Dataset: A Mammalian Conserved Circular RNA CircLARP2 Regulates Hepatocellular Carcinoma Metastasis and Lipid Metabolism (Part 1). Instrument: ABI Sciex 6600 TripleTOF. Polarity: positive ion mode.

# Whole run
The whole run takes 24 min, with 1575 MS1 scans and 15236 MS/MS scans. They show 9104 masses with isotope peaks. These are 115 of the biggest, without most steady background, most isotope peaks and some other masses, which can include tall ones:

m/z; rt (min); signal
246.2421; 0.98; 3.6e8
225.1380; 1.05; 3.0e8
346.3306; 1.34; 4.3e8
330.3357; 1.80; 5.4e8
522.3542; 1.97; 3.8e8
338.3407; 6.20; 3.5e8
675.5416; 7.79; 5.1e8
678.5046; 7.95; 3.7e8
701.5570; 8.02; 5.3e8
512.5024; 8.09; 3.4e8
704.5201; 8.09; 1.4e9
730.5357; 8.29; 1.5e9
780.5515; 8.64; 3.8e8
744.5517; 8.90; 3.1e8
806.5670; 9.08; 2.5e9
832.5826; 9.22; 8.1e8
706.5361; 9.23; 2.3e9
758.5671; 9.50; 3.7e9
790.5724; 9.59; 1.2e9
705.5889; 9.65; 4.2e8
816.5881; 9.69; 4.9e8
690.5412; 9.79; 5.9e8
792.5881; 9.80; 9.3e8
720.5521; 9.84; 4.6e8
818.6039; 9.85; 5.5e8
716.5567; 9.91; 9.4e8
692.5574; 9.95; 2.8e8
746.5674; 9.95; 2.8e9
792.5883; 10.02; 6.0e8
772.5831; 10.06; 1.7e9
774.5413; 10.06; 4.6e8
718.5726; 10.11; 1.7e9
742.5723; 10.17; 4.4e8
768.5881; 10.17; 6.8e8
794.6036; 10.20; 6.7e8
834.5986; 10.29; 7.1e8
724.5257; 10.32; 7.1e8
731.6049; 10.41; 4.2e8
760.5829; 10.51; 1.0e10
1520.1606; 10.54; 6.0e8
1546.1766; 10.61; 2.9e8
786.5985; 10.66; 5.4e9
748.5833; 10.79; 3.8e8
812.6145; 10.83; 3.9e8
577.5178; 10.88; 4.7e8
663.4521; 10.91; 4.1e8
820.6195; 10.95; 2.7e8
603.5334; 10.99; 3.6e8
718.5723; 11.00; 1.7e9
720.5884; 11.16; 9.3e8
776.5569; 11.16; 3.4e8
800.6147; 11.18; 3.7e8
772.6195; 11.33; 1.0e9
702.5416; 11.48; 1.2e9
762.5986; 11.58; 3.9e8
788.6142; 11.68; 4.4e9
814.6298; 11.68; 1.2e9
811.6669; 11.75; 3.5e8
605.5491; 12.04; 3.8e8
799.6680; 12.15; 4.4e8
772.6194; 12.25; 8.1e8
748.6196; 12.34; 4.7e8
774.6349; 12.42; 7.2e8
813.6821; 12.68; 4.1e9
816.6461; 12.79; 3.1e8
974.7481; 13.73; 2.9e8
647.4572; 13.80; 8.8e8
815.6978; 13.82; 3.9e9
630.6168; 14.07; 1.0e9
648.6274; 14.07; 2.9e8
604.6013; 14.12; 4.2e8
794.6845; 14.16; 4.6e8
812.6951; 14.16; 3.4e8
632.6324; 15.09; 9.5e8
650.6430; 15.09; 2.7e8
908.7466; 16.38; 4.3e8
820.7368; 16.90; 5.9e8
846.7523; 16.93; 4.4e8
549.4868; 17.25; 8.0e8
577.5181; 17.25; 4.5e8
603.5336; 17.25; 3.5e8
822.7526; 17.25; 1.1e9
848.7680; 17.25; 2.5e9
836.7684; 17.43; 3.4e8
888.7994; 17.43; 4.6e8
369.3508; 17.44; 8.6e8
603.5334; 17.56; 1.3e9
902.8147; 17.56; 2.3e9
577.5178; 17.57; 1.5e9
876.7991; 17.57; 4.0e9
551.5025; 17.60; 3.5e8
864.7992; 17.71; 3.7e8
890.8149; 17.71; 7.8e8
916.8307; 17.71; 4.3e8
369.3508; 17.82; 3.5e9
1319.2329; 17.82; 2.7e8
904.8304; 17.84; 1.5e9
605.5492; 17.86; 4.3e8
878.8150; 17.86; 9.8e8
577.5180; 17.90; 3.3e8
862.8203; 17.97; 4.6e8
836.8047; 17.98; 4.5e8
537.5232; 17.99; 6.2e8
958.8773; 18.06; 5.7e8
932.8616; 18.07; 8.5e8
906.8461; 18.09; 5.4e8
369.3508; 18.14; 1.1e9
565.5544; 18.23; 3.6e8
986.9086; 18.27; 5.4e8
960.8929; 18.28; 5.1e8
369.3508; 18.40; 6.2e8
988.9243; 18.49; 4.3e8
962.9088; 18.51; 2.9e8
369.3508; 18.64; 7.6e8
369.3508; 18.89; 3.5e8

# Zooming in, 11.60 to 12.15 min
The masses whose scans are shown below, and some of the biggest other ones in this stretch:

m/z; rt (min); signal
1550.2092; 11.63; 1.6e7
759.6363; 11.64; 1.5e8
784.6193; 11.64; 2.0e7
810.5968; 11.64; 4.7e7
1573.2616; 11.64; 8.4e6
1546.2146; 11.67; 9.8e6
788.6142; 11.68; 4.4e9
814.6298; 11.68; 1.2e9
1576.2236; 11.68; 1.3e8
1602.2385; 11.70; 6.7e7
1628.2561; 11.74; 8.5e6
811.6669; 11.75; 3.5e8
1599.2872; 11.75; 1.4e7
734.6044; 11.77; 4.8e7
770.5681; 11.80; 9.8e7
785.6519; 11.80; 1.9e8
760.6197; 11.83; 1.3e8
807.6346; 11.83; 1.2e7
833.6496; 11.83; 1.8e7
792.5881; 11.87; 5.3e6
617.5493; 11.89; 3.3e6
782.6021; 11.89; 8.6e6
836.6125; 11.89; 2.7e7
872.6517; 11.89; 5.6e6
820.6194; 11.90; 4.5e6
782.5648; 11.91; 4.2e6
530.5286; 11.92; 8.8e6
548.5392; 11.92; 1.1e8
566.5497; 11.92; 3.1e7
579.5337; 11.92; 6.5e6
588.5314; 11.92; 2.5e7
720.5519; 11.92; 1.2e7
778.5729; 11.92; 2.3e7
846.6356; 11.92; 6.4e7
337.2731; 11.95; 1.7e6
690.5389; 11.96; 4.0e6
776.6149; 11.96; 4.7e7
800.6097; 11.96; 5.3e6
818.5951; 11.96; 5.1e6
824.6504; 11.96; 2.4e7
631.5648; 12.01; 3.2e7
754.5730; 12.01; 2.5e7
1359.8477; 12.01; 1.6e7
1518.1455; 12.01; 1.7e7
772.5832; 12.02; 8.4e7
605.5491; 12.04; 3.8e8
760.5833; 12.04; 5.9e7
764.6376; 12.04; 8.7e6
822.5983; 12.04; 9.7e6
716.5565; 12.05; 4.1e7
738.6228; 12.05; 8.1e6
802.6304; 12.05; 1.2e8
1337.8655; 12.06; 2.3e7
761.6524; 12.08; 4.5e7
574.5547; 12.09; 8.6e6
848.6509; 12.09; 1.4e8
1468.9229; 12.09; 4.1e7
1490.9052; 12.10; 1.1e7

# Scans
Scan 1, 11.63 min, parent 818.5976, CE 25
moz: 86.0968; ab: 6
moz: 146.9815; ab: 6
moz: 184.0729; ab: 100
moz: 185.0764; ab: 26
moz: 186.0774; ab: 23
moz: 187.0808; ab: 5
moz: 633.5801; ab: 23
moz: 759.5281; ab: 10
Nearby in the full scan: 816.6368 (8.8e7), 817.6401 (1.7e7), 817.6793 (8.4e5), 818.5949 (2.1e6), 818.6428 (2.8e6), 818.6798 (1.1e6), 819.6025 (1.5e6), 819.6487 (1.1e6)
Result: Low-mass fragments fit 86.0968 C5H12N+. The spectrum may be mixed.

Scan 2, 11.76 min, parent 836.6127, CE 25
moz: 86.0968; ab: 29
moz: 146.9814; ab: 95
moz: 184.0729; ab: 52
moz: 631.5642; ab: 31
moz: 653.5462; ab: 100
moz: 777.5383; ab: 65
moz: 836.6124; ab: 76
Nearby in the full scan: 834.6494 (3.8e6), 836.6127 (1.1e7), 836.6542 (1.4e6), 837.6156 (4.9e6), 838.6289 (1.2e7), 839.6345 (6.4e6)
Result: The ion is C46H88NNaO8P+. This ion alone may not settle the call. (p = 0.95).
Peaks: 86.0968 = C5H12N+; 146.9814 = C2H5NaO4P+; 631.5642 = C39H76NaO4+; 836.6124 = precursor

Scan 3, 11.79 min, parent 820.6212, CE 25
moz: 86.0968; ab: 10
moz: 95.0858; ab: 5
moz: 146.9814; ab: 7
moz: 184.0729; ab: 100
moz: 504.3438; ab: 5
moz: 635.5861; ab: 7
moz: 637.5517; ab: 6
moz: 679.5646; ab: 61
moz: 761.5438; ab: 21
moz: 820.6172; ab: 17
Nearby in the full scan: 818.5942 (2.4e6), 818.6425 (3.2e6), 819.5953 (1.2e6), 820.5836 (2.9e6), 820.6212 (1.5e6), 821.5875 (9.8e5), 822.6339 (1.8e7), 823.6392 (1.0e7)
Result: Ion C48H87NO7P+, likely [M+H]+ of C48H86NO7P; structure open. (p = 0.76) Class: Glycerophospholipids. The spectrum may be mixed.
Peaks: 86.0968 = C5H12N+; 95.0858 = C7H11+; 184.0729 = C5H15NO4P+; 504.3438 = C26H51NO6P+; 637.5517 = C36H78O6P+; 820.6172 = precursor

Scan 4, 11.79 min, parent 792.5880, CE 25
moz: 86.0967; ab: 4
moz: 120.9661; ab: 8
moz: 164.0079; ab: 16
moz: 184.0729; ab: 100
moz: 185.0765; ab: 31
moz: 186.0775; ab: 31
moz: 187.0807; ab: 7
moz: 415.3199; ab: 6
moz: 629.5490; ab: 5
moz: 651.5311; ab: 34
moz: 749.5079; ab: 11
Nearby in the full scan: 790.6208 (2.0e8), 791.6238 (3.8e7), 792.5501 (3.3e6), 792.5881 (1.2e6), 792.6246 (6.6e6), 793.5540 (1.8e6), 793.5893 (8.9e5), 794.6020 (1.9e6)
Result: Tentative composition C44H84NNaO7P+. This ion alone may not settle the call. (p = 0.71) The spectrum may be mixed.
Peaks: 86.0967 = C5H12N+; 164.0079 = C2H8NNaO4P+

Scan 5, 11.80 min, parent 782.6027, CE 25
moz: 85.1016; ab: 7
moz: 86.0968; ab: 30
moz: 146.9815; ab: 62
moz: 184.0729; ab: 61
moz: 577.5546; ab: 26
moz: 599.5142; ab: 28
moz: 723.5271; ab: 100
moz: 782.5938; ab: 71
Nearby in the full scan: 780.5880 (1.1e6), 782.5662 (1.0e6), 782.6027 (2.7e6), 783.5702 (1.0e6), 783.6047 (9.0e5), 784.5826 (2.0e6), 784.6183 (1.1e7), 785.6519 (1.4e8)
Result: Low-mass fragments fit 86.0968 C5H12N+, 85.1016 C6H13+.

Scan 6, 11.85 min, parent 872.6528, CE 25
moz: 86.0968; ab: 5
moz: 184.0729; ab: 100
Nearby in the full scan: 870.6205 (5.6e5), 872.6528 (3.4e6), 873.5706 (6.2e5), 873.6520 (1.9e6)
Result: ether phosphatidylcholine; PC O-44:8; C52H90NO7P; [M+H]+.
Peaks: 86.0968 = C5H12N+; 184.0729 = C5H15NO4P+

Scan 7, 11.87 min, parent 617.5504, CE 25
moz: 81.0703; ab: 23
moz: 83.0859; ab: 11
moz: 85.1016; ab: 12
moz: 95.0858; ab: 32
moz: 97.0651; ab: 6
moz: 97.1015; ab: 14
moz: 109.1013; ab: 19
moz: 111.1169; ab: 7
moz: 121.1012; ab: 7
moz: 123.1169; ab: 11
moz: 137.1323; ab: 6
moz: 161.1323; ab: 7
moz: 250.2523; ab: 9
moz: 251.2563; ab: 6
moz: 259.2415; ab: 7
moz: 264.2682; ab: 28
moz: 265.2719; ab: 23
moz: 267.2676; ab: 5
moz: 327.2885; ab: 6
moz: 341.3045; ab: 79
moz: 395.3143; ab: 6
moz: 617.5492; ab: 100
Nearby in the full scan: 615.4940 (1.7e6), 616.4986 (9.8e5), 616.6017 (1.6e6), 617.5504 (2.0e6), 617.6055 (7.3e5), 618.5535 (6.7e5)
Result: Tentative composition C40H73O4+.
Peaks: 81.0703 = C6H9+; 83.0859 = C6H11+; 85.1016 = C6H13+; 95.0858 = C7H11+; 97.0651 = C6H9O+; 97.1015 = C7H13+; 109.1013 = C8H13+; 111.1169 = C8H15+; 121.1012 = C9H13+; 123.1169 = C9H15+; 137.1323 = C10H17+; 161.1323 = C12H17+; 259.2415 = C19H31+; 267.2676 = C18H35O+; 341.3045 = C21H41O3+; 617.5492 = precursor

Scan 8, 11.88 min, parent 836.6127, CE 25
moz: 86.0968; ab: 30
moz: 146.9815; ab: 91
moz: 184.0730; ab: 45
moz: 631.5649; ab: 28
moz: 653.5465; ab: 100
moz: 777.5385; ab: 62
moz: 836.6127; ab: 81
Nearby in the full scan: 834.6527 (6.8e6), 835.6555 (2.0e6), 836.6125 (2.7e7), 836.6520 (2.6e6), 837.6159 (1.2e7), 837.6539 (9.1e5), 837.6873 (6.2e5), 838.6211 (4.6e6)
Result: Lipid PC 38:2 (C46H88NO8P, [M+Na]+); chains and positions are not fixed. This ion alone may not settle the call. (p = 0.90).
Peaks: 86.0968 = C5H12N+; 146.9815 = C2H5NaO4P+; 836.6127 = precursor

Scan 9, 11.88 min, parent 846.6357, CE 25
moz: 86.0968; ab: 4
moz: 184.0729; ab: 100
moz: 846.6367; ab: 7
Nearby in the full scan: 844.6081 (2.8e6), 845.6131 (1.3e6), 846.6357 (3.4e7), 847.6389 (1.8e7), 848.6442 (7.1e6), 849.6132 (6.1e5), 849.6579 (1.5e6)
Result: [M+H]+ of PC O-42:7, C50H88NO7P (rule-based lipid annotation).
Peaks: 86.0968 = C5H12N+; 184.0729 = C5H15NO4P+; 846.6367 = precursor

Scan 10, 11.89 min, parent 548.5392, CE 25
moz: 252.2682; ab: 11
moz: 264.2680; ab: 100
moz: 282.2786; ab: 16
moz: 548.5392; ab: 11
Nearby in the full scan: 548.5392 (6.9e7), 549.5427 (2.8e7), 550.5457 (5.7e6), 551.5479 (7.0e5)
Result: The ion is C36H70NO2+. (p = 1.00).
Peaks: 252.2682 = C17H34N+; 264.2680 = C18H34N+; 282.2786 = C18H36NO+; 548.5392 = precursor

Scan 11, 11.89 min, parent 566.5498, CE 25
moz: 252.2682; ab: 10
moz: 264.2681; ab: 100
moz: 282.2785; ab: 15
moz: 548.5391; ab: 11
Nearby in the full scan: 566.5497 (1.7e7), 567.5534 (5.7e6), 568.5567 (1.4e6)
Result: [M+H]+ of Cer 18:1;O2/18:0, C36H71NO3 (rule-based lipid annotation). Double-bond positions are not determined.
Peaks: 252.2682 = C17H34N+; 264.2681 = C18H34N+; 282.2785 = C18H36NO+; 548.5391 = C36H70NO2+ (H2O lost)

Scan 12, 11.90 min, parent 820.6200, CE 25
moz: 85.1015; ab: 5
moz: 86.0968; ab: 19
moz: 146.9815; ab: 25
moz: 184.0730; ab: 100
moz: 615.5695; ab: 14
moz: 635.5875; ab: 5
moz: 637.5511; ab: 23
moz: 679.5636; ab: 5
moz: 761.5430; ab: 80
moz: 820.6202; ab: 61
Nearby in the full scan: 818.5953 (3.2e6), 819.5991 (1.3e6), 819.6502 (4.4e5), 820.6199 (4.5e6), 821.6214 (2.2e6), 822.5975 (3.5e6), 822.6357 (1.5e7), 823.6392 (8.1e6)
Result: The ion is C48H87NO7P+. This scan alone may not settle the call.

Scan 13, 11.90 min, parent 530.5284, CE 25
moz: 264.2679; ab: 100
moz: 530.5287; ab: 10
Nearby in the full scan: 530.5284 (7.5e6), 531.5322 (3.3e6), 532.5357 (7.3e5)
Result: Appears at about the same time as scan 11, and the two masses fit one molecule, C36H71NO3, as [M+H]+ there and [M+H-2H2O]+ here. That would make the ion C36H68NO+.
Peaks: 264.2679 = C18H34N+; 530.5287 = precursor

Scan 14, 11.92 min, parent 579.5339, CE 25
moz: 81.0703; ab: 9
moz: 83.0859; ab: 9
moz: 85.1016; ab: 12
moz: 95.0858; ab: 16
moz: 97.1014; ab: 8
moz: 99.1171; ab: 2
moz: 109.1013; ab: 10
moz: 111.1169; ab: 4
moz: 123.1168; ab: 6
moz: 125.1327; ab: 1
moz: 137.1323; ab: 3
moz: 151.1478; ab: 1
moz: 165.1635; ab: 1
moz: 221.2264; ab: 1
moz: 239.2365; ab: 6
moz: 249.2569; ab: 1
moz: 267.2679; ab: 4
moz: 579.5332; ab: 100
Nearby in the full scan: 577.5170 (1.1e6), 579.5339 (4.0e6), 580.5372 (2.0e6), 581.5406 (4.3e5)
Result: The ion is C37H71O4+. (p = 0.99).
Peaks: 81.0703 = C6H9+; 83.0859 = C6H11+; 85.1016 = C6H13+; 95.0858 = C7H11+; 97.1014 = C7H13+; 99.1171 = C7H15+; 109.1013 = C8H13+; 111.1169 = C8H15+; 123.1168 = C9H15+; 125.1327 = C9H17+; 137.1323 = C10H17+; 151.1478 = C11H19+; 165.1635 = C12H21+; 221.2264 = C16H29+; 239.2365 = C16H31O+; 267.2679 = C18H35O+; 579.5332 = precursor

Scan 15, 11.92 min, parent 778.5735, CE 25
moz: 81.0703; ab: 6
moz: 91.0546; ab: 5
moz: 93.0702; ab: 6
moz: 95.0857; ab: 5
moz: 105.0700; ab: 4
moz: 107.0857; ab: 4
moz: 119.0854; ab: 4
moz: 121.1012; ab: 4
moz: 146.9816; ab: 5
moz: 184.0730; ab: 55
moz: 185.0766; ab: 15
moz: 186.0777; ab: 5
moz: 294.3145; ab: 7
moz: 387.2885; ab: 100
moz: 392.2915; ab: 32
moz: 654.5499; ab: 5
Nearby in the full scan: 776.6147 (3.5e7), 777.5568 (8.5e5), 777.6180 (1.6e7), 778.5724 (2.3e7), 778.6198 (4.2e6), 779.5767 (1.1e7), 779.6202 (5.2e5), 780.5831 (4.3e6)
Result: Ion C45H81NO7P+, likely [M+H]+ of C45H80NO7P; structure open. (p = 0.93).
Peaks: 81.0703 = C6H9+; 91.0546 = C7H7+; 93.0702 = C7H9+; 95.0857 = C7H11+; 105.0700 = C8H9+; 107.0857 = C8H11+; 119.0854 = C9H11+; 121.1012 = C9H13+; 184.0730 = C5H15NO4P+; 387.2885 = C25H39O3+; 392.2915 = C20H43NO4P+

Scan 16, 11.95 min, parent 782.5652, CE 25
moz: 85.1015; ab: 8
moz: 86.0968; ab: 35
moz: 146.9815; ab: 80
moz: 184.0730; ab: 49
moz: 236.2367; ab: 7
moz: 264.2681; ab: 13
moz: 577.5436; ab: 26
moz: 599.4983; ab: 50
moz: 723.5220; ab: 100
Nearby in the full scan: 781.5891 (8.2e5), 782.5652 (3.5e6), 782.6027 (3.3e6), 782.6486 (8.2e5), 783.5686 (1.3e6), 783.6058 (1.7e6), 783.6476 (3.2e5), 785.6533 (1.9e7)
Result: Tentative composition C42H82NNaO8P+. (p = 0.80) The spectrum may be mixed.
Peaks: 85.1015 = C6H13+; 86.0968 = C5H12N+; 146.9815 = C2H5NaO4P+; 236.2367 = C16H30N+; 264.2681 = C18H34N+

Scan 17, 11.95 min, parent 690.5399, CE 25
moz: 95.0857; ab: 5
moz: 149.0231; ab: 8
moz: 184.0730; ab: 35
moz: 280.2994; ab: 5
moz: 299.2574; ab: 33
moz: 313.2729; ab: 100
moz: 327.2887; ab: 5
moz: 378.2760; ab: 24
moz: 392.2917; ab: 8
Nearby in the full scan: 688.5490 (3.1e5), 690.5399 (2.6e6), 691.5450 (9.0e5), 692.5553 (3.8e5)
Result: The ion is C38H77NO7P+.

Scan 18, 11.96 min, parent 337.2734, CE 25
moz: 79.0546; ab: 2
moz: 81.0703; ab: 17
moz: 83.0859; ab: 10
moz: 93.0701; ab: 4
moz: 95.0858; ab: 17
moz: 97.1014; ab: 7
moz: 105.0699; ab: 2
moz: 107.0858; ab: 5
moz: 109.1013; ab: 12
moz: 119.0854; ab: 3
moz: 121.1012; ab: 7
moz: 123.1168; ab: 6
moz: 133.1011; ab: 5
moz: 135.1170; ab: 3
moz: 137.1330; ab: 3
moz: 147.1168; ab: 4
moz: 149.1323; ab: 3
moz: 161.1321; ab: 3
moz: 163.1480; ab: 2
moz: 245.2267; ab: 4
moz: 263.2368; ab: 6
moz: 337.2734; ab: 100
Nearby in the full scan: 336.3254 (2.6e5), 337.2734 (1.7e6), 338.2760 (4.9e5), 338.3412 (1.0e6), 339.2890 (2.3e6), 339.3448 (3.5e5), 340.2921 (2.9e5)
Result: The ion is C21H37O3+. (p = 1.00).
Peaks: 79.0546 = C6H7+; 81.0703 = C6H9+; 83.0859 = C6H11+; 93.0701 = C7H9+; 95.0858 = C7H11+; 97.1014 = C7H13+; 105.0699 = C8H9+; 107.0858 = C8H11+; 109.1013 = C8H13+; 119.0854 = C9H11+; 121.1012 = C9H13+; 123.1168 = C9H15+; 133.1011 = C10H13+; 135.1170 = C10H15+; 137.1330 = C10H17+; 147.1168 = C11H15+; 149.1323 = C11H17+; 161.1321 = C12H17+; 163.1480 = C12H19+; 245.2267 = C18H29+ (C3H8O3 lost); 263.2368 = C18H31O+ (C3H6O2 lost); 337.2734 = precursor

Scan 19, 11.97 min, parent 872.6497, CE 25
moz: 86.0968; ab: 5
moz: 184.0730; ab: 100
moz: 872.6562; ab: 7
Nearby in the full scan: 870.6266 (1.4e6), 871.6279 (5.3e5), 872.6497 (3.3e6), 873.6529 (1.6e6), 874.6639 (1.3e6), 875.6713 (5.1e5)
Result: Tentative composition C50H92NNaO7P+. This ion alone may not settle the call. (p = 0.88).
Peaks: 86.0968 = C5H12N+; 872.6562 = precursor

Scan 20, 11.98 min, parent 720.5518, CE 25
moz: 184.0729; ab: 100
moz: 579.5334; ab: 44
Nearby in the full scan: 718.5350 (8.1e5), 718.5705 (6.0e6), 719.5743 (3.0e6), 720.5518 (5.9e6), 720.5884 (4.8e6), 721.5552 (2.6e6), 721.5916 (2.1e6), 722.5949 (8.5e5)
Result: The ion is C39H79NO8P+. (p = 0.99).
Peaks: 184.0729 = C5H15NO4P+; 579.5334 = C37H71O4+

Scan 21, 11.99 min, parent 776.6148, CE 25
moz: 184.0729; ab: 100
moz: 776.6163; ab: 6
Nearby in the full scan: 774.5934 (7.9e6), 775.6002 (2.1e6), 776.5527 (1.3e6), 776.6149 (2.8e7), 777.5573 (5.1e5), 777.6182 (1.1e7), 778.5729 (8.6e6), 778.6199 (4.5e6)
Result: Lipid PC 35:0 (C43H86NO8P, [M+H]+); chains and positions are not fixed. (p = 1.00).
Peaks: 184.0729 = C5H15NO4P+; 776.6163 = precursor

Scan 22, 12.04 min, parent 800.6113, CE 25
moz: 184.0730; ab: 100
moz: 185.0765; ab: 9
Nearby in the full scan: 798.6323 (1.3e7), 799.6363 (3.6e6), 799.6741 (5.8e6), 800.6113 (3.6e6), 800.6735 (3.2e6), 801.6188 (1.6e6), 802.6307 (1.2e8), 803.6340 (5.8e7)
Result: Ion C45H87NO8P+, likely [M+H]+ of C45H86NO8P; structure open. (p = 0.93). Class: Glycerophospholipids.
Peaks: 184.0730 = C5H15NO4P+

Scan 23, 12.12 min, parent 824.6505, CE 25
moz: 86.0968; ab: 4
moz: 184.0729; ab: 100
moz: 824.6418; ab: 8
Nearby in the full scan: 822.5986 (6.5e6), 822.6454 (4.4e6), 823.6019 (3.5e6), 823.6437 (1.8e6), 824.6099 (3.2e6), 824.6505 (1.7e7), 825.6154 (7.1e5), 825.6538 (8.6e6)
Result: Lipid PC O-40:4 (C48H90NO7P, [M+H]+); chains and positions are not fixed. (p = 0.93).
Peaks: 86.0968 = C5H12N+; 184.0729 = C5H15NO4P+

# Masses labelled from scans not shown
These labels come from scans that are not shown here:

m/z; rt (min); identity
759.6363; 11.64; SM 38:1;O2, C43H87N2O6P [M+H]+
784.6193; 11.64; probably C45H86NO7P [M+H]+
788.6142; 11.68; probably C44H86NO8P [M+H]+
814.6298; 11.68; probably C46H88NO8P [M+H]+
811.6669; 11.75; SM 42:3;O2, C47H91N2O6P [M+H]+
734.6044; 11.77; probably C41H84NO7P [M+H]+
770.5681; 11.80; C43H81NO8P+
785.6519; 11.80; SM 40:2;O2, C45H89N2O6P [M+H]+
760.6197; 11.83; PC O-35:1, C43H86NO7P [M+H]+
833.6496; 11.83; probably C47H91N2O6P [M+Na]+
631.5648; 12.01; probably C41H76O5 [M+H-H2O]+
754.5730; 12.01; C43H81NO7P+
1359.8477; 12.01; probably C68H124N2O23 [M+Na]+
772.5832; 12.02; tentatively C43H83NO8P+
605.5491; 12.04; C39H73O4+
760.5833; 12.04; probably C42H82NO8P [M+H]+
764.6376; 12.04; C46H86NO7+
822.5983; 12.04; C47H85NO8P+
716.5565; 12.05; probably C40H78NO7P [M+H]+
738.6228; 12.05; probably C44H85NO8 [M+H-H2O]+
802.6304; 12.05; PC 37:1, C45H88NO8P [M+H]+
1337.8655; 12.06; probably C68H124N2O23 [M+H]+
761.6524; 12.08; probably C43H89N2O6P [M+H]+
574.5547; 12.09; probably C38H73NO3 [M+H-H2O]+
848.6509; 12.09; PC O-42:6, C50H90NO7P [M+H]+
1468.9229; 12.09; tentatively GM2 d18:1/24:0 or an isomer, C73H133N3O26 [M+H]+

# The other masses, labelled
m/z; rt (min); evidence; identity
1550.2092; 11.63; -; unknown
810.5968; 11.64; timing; probably [M+Na]+ of the molecule that gives 788.6142 (C44H86NO8P)
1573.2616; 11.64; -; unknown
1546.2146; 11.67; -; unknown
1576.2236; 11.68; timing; probably [2M+H]+ of the molecule that gives 788.6142 (C44H86NO8P)
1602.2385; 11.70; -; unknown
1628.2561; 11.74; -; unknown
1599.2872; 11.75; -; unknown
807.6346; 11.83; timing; probably [M+Na]+ of the molecule that gives 785.6519 (SM 40:2;O2)
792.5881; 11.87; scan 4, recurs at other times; tentatively C44H84NNaO7P+ (the spectrum may be mixed) (perhaps background, or a peak's tail)
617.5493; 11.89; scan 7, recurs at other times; tentatively C40H73O4+ (perhaps background, or a peak's tail)
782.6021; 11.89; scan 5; unknown
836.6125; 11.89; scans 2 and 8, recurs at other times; likely PC 38:2, C46H88NO8P [M+Na]+ (perhaps background, or a peak's tail)
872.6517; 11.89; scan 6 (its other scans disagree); PC O-44:8, C52H90NO7P [M+H]+
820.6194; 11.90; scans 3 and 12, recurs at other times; probably C48H86NO7P [M+H]+ (the spectrum may be mixed) (perhaps background, or a peak's tail)
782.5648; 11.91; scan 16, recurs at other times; tentatively C42H82NNaO8P+ (the spectrum may be mixed) (perhaps background, or a peak's tail)
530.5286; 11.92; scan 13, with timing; probably [M+H-2H2O]+ of the molecule that gives 566.5497 (Cer 18:1;O2/18:0)
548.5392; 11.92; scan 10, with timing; probably [M+H-H2O]+ of the molecule that gives 566.5497 (Cer 18:1;O2/18:0)
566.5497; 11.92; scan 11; Cer 18:1;O2/18:0, C36H71NO3 [M+H]+
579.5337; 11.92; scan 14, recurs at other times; C37H71O4+ (perhaps background, or a peak's tail)
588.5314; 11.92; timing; probably [M+Na]+ of the molecule that gives 566.5497 (Cer 18:1;O2/18:0)
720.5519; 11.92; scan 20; C39H79NO8P+
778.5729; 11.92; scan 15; probably C45H80NO7P [M+H]+
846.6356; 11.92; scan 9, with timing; PC O-42:7, C50H88NO7P [M+H]+, though it may just be [M+Na]+ of the molecule that gives 824.6504 (PC O-40:4)
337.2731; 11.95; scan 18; C21H37O3+
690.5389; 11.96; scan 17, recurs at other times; probably C38H77NO7P+ (perhaps background, or a peak's tail)
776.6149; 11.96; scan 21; PC 35:0, C43H86NO8P [M+H]+
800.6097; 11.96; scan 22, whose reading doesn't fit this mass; unknown
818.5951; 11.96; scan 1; unknown
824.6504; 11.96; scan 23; PC O-40:4, C48H90NO7P [M+H]+
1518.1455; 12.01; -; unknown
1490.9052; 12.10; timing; probably [M+Na]+ of the molecule that gives 1468.9229 (tentatively GM2 d18:1/24:0 or an isomer)

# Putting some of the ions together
- At 11.68 min, 3 masses probably come from one molecule, C44H86NO8P: 788.6142 [M+H]+, 810.5968 [M+Na]+ and 1576.2236 [2M+H]+.
- At 11.80 min, 2 masses probably come from one molecule, SM 40:2;O2 (C45H89N2O6P): 785.6519 [M+H]+ and 807.6346 [M+Na]+.
- At 11.92 min, 4 masses probably come from one molecule, Cer 18:1;O2/18:0 (C36H71NO3): 566.5497 [M+H]+, 588.5314 [M+Na]+, 548.5392 [M+H-H2O]+ and 530.5286 [M+H-2H2O]+.
- At 12.09 min, 2 masses probably come from one molecule, tentatively GM2 d18:1/24:0 or an isomer (C73H133N3O26): 1468.9229 [M+H]+ and 1490.9052 [M+Na]+.